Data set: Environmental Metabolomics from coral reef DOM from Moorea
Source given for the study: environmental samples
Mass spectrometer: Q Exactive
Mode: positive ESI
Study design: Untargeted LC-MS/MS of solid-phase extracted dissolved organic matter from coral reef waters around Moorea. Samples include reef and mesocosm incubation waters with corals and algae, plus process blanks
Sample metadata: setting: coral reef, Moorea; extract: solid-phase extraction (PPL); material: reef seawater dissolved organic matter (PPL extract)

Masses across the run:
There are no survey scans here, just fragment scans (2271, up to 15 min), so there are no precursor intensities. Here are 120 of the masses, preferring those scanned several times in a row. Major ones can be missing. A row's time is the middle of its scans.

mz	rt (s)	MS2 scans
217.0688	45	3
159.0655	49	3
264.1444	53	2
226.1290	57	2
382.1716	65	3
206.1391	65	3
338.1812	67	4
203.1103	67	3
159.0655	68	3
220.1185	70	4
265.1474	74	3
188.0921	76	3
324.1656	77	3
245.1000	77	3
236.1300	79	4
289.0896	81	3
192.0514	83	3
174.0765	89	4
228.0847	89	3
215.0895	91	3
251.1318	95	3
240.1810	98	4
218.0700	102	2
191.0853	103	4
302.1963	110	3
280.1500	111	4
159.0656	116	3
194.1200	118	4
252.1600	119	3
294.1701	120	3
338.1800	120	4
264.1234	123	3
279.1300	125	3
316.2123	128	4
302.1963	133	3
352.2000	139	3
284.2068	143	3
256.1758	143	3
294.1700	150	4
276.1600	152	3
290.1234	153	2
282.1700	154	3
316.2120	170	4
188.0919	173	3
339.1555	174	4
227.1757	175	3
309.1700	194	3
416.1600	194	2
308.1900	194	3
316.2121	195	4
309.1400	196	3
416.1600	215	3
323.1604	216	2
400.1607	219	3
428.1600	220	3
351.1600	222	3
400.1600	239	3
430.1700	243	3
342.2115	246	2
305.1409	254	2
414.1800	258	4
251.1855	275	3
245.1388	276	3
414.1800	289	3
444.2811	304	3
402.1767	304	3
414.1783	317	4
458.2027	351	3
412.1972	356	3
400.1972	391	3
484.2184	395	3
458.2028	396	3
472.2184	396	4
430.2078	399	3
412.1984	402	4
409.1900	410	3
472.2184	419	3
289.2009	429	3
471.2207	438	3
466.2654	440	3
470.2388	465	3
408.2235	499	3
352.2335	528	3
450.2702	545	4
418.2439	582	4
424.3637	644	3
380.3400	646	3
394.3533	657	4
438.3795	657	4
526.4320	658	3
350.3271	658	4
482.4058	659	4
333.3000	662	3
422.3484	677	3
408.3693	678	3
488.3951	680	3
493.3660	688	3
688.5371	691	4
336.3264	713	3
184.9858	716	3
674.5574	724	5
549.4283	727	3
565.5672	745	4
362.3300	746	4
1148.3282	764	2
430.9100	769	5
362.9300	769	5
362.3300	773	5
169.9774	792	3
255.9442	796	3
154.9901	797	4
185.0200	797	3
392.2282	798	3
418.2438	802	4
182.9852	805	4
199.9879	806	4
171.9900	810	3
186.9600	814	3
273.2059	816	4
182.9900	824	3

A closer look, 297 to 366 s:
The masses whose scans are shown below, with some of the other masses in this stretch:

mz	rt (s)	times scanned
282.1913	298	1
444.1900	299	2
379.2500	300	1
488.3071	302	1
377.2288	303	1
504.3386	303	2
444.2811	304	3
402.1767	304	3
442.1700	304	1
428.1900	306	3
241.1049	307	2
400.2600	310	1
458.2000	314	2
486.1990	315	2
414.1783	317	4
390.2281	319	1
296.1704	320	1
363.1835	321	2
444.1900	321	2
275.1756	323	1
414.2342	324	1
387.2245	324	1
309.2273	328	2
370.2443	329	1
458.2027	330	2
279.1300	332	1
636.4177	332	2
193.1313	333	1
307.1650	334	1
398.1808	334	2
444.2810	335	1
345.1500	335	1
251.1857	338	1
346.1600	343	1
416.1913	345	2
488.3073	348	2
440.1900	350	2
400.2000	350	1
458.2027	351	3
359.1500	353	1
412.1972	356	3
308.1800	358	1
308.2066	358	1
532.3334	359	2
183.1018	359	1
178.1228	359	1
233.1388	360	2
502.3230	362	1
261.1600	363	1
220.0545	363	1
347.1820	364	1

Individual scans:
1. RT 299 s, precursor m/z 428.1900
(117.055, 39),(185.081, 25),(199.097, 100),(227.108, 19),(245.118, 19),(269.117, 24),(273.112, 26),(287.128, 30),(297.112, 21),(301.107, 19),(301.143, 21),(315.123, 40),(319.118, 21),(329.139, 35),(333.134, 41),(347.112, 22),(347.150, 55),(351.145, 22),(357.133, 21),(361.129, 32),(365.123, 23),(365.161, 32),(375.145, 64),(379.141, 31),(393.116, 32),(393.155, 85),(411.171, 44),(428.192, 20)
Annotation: Likely formula C20H26O9 ([M+NH4]+, ion C20H30NO9+).
Annotated peaks:
117.055 C5H9O3+
185.081 C9H13O4+
199.097 C10H15O4+
227.108 C15H15O2+
245.118 C15H17O3+
269.117 C17H17O3+
287.128 C17H19O4+
297.112 C18H17O4+
301.107 C17H17O5+
301.143 C18H21O4+
315.123 C18H19O5+
319.118 C17H19O6+
329.139 C19H21O5+
333.134 C18H21O6+
347.112 C18H19O7+
347.150 C19H23O6+
351.145 C18H23O7+
357.133 C20H21O6+
361.129 C19H21O7+
365.123 C18H21O8+
365.161 C19H25O7+
375.145 C20H23O7+
393.155 C20H25O8+
428.192 C20H30NO9+ precursor

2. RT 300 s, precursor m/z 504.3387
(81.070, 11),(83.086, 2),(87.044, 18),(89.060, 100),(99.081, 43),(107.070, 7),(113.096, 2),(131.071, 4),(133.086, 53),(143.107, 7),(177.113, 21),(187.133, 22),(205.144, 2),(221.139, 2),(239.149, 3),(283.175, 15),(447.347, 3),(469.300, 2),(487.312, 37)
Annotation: Likely formula C22H46O11 ([M+NH4]+, ion C22H50NO11+). Likely class: Organooxygen compounds.
Annotated peaks:
81.070 C6H9+
87.044 C4H7O2+
89.060 C4H9O2+
99.081 C6H11O+
107.070 C4H11O3+
133.086 C6H13O3+
143.107 C8H15O2+
177.113 C8H17O4+
187.133 C10H19O3+
283.175 C12H27O7+
487.312 C22H47O11+

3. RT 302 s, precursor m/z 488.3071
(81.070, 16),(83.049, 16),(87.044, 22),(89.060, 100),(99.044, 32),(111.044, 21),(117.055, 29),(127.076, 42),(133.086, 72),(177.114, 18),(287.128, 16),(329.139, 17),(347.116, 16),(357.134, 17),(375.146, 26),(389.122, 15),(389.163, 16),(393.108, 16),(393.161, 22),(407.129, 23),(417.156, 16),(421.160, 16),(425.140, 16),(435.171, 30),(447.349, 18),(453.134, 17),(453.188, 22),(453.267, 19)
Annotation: Likely formula C21H42O11 ([M+NH4]+, ion C21H46NO11+).

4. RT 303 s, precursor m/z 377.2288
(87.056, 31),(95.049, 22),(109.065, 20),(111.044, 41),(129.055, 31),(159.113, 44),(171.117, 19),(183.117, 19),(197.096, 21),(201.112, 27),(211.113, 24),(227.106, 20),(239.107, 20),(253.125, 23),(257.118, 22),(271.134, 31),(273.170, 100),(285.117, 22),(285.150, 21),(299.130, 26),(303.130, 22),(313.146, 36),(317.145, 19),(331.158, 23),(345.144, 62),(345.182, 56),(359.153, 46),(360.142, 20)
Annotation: Ion formula probably C17H33N2O7+. This ion alone may not settle the call.

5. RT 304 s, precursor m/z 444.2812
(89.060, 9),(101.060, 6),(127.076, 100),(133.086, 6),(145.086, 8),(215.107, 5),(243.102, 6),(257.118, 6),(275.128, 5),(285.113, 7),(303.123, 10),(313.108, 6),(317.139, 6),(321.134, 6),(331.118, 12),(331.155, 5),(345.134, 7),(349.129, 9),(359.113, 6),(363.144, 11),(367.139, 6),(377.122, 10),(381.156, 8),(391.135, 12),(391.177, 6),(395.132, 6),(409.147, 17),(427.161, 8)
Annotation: Likely formula C19H38O10 ([M+NH4]+, ion C19H42NO10+).
Annotated peaks:
89.060 C4H9O2+
101.060 C5H9O2+
127.076 C7H11O2+
133.086 C6H13O3+
145.086 C7H13O3+
215.107 C14H15O2+
243.102 C15H15O3+

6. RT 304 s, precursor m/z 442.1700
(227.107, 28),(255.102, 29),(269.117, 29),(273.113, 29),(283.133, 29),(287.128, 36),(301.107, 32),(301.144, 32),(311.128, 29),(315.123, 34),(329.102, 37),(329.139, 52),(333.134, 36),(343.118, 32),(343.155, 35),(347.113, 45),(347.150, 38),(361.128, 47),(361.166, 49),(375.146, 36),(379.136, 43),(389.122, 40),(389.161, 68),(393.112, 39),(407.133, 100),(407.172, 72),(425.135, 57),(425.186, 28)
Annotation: Likely formula C20H24O10 ([M+NH4]+, ion C20H28NO10+).
Annotated peaks:
227.107 C15H15O2+
269.117 C17H17O3+
273.113 C16H17O4+
283.133 C18H19O3+
287.128 C17H19O4+
301.107 C17H17O5+
301.144 C18H21O4+
311.128 C19H19O4+
315.123 C18H19O5+
329.102 C18H17O6+
329.139 C19H21O5+
333.134 C18H21O6+
343.118 C19H19O6+
347.113 C18H19O7+
347.150 C19H23O6+
361.128 C19H21O7+
407.133 C20H23O9+

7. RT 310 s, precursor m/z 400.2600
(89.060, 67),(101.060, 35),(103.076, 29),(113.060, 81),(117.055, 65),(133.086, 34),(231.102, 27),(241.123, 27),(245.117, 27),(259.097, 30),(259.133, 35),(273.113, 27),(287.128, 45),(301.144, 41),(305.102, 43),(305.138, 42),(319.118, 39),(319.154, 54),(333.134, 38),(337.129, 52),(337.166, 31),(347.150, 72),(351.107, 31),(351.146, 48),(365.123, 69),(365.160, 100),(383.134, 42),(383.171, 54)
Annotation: Low-mass fragments fit 133.086 C6H13O3+, 117.055 C5H9O3+, 113.060 C6H9O2+, 103.076 C5H11O2+, 101.060 C5H9O2+, 89.060 C4H9O2+. Often a marker: 133.086 (polyethylene glycol unit), 89.060 (polyethylene glycol unit); isomers are possible. No formula scored well. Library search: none.

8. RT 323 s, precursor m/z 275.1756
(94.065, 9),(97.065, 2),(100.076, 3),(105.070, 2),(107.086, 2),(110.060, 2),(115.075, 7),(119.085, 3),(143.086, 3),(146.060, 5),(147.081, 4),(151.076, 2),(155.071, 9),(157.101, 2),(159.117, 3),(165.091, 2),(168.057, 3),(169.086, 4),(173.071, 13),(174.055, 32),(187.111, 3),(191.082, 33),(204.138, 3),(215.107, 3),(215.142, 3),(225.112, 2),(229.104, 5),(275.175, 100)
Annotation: Ion formula probably C16H23N2O2+. This ion alone may not settle the call.
Annotated peaks:
94.065 C6H8N+
97.065 C6H9O+
100.076 C5H10NO+
105.070 C8H9+
107.086 C8H11+
110.060 C6H8NO+
115.075 C6H11O2+
119.085 C9H11+
143.086 C11H11+
146.060 C9H8NO+
147.081 C10H11O+
151.076 C9H11O2+
157.101 C12H13+
159.117 C12H15+
165.091 C10H13O2+
173.071 C10H9N2O+
174.055 C10H8NO2+
191.082 C10H11N2O2+
204.138 C13H18NO+
215.107 C14H15O2+
275.175 C16H23N2O2+ precursor

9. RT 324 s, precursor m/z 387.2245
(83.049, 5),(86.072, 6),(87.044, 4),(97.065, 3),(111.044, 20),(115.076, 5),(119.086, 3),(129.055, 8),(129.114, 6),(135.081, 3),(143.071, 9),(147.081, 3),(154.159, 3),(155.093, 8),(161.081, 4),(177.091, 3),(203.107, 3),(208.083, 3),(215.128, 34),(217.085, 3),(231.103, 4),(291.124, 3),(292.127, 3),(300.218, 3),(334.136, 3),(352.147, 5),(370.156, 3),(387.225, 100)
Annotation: Low-mass fragments fit 161.081 C7H13O4+, 155.093 C6H11N4O+, 154.159 C10H20N+, 143.071 C7H11O3+, 135.081 C9H11O+, 129.114 C5H13N4+, 129.055 C6H9O3+, 119.086 C9H11+, 115.076 C6H11O2+, 111.044 C6H7O2+, 97.065 C6H9O+, 87.044 C4H7O2+, 86.072 C3H8N3+, 83.049 C5H7O+. Formula candidates: C17H31N4O6+, score 0.30. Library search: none.

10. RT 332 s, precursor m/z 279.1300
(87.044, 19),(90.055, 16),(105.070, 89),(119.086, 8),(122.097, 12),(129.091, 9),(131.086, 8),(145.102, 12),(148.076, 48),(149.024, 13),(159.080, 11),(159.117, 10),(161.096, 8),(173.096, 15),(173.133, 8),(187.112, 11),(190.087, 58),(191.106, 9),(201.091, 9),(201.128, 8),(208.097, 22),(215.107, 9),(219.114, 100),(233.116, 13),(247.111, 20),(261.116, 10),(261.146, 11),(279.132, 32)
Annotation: Low-mass fragments fit 129.091 C7H13O2+, 122.097 C8H12N+, 119.086 C9H11+, 105.070 C8H9+, 90.055 C3H8NO2+, 87.044 C4H7O2+. No formula scored well. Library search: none.

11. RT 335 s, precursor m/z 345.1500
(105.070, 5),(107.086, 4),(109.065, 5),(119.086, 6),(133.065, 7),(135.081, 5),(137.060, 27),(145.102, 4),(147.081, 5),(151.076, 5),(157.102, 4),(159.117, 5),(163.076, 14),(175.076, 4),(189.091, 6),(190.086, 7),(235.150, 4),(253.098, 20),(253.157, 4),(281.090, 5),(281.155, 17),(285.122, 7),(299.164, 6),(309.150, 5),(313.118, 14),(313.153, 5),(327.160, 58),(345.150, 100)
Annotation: Low-mass fragments fit 159.117 C12H15+, 157.102 C12H13+, 151.076 C9H11O2+, 145.102 C11H13+, 137.060 C8H9O2+, 135.081 C9H11O+, 119.086 C9H11+, 109.065 C7H9O+, 107.086 C8H11+, 105.070 C8H9+. No formula scored well. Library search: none.

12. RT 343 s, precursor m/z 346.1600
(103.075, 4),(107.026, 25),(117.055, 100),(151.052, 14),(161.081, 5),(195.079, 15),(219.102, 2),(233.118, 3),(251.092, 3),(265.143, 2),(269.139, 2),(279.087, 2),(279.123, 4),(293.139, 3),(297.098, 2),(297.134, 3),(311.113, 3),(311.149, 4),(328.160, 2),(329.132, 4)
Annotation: Low-mass fragments fit 161.081 C7H13O4+, 117.055 C5H9O3+. No formula scored well. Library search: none.

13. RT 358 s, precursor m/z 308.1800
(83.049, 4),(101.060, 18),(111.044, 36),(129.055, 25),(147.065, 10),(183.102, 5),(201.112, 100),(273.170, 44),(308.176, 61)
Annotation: Low-mass fragments fit 147.065 C6H11O4+, 129.055 C6H9O3+, 101.060 C5H9O2+. No formula scored well. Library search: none.

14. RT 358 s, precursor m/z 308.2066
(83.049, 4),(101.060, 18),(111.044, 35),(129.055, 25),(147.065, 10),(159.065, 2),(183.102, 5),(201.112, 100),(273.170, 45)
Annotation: The ion is C14H30NO6+. Likely class: Fatty Acyls.
Annotated peaks:
83.049 C5H7O+
101.060 C5H9O2+
111.044 C6H7O2+
129.055 C6H9O3+
147.065 C6H11O4+
273.170 C14H25O5+

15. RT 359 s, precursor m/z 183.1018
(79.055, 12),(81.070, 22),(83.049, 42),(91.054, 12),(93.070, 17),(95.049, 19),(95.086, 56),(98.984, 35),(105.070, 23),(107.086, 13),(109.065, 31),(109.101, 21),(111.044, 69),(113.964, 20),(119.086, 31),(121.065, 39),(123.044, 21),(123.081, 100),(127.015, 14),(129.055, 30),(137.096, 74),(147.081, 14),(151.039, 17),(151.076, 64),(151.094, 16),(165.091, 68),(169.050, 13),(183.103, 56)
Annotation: The ion is C10H15O3+. This scan alone may not settle the call.
Annotated peaks:
79.055 C6H7+
81.070 C6H9+
83.049 C5H7O+
91.054 C7H7+
93.070 C7H9+
95.049 C6H7O+
95.086 C7H11+
105.070 C8H9+
107.086 C8H11+
109.065 C7H9O+
109.101 C8H13+
111.044 C6H7O2+
119.086 C9H11+
121.065 C8H9O+
123.044 C7H7O2+
123.081 C8H11O+
129.055 C6H9O3+
137.096 C9H13O+
147.081 C10H11O+
151.076 C9H11O2+
165.091 C10H13O2+
183.103 C10H15O3+ precursor

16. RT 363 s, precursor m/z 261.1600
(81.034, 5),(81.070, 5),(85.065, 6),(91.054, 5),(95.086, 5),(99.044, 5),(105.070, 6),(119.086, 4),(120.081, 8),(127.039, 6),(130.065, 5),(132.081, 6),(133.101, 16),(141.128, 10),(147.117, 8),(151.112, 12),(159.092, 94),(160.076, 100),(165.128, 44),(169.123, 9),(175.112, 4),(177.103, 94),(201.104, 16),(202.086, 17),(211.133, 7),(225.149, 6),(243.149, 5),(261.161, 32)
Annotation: The ion is C15H21N2O2+. Likely class: Indoles and derivatives.
Annotated peaks:
81.034 C5H5O+
81.070 C6H9+
85.065 C5H9O+
91.054 C7H7+
95.086 C7H11+
99.044 C5H7O2+
105.070 C8H9+
119.086 C9H11+
120.081 C8H10N+
130.065 C9H8N+
132.081 C9H10N+
133.101 C10H13+
141.128 C9H17O+
147.117 C11H15+
151.112 C10H15O+
159.092 C10H11N2+
160.076 C10H10NO+
165.128 C11H17O+
169.123 C10H17O2+
175.112 C12H15O+
177.103 C10H13N2O+
202.086 C12H12NO2+
243.149 C15H19N2O+
261.161 C15H21N2O2+ precursor

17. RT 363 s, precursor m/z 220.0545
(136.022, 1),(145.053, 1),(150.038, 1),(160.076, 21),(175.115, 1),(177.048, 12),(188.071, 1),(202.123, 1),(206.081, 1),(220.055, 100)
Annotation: Neutral losses: HNCO to 177.048. Formula candidates: C10H10N3OS+, score 0.78. Top candidate: [M+H]+ of C10H9N3OS. Assuming C10H10N3OS+: fragments: 177.048 C9H9N2S+, 160.076 C10H10NO+, 150.038 C8H8NS+, 136.022 C7H6NS+. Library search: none.

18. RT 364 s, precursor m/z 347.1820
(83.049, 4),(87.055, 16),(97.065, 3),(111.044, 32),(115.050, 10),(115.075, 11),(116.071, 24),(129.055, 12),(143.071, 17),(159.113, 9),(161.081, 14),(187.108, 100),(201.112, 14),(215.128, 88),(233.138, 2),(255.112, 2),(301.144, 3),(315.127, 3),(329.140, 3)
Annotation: Likely formula C15H26N2O7 ([M+H]+, ion C15H27N2O7+). Likely class: Carboxylic acids and derivatives.
Annotated peaks:
83.049 C5H7O+
87.055 C3H7N2O+
111.044 C6H7O2+
115.050 C4H7N2O2+
115.075 C6H11O2+
116.071 C5H10NO2+
129.055 C6H9O3+
143.071 C7H11O3+
159.113 C7H15N2O2+
161.081 C7H13O4+
187.108 C8H15N2O3+
201.112 C10H17O4+
215.128 C11H19O4+

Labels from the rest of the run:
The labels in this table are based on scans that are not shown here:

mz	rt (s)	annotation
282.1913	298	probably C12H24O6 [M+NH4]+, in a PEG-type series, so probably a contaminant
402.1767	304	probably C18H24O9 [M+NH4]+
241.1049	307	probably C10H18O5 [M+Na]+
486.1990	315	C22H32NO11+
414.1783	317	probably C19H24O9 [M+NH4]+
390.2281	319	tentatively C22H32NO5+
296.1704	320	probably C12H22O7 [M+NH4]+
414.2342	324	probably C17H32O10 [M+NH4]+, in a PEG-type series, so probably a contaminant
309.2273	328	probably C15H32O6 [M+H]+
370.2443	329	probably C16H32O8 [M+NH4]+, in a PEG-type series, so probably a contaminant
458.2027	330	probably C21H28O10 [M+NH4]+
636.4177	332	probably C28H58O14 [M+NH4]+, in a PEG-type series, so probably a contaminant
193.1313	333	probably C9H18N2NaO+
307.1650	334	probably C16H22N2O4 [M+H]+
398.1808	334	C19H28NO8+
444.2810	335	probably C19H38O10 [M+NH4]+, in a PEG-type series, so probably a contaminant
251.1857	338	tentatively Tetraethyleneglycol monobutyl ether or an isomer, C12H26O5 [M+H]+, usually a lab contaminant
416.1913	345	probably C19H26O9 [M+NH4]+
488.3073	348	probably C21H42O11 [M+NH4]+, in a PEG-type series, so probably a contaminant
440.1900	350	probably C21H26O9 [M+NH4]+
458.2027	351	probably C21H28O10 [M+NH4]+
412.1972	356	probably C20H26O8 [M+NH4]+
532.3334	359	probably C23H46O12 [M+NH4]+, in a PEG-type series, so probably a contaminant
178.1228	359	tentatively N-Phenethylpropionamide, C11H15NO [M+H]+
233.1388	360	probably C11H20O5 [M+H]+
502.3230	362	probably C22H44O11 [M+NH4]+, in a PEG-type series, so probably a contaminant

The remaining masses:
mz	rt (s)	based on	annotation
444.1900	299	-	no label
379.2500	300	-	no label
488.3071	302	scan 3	probably C21H42O11 [M+NH4]+, in a PEG-type series, so probably a contaminant
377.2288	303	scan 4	tentatively C17H33N2O7+
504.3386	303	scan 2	probably C22H46O11 [M+NH4]+, in a PEG-type series, so probably a contaminant
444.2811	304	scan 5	probably C19H38O10 [M+NH4]+, in a PEG-type series, so probably a contaminant
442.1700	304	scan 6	probably C20H24O10 [M+NH4]+
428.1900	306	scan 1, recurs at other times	probably C20H26O9 [M+NH4]+ (perhaps background, or a peak's tail)
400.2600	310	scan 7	no label
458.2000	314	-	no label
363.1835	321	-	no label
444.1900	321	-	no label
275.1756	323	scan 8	tentatively C16H23N2O2+
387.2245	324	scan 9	no label
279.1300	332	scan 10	no label
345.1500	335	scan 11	no label
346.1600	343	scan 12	no label
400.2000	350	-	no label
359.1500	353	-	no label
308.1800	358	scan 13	no label
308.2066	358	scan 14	C14H30NO6+
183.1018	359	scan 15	probably C10H15O3+
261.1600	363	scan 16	C15H21N2O2+
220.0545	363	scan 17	no label
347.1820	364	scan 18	probably C15H26N2O7 [M+H]+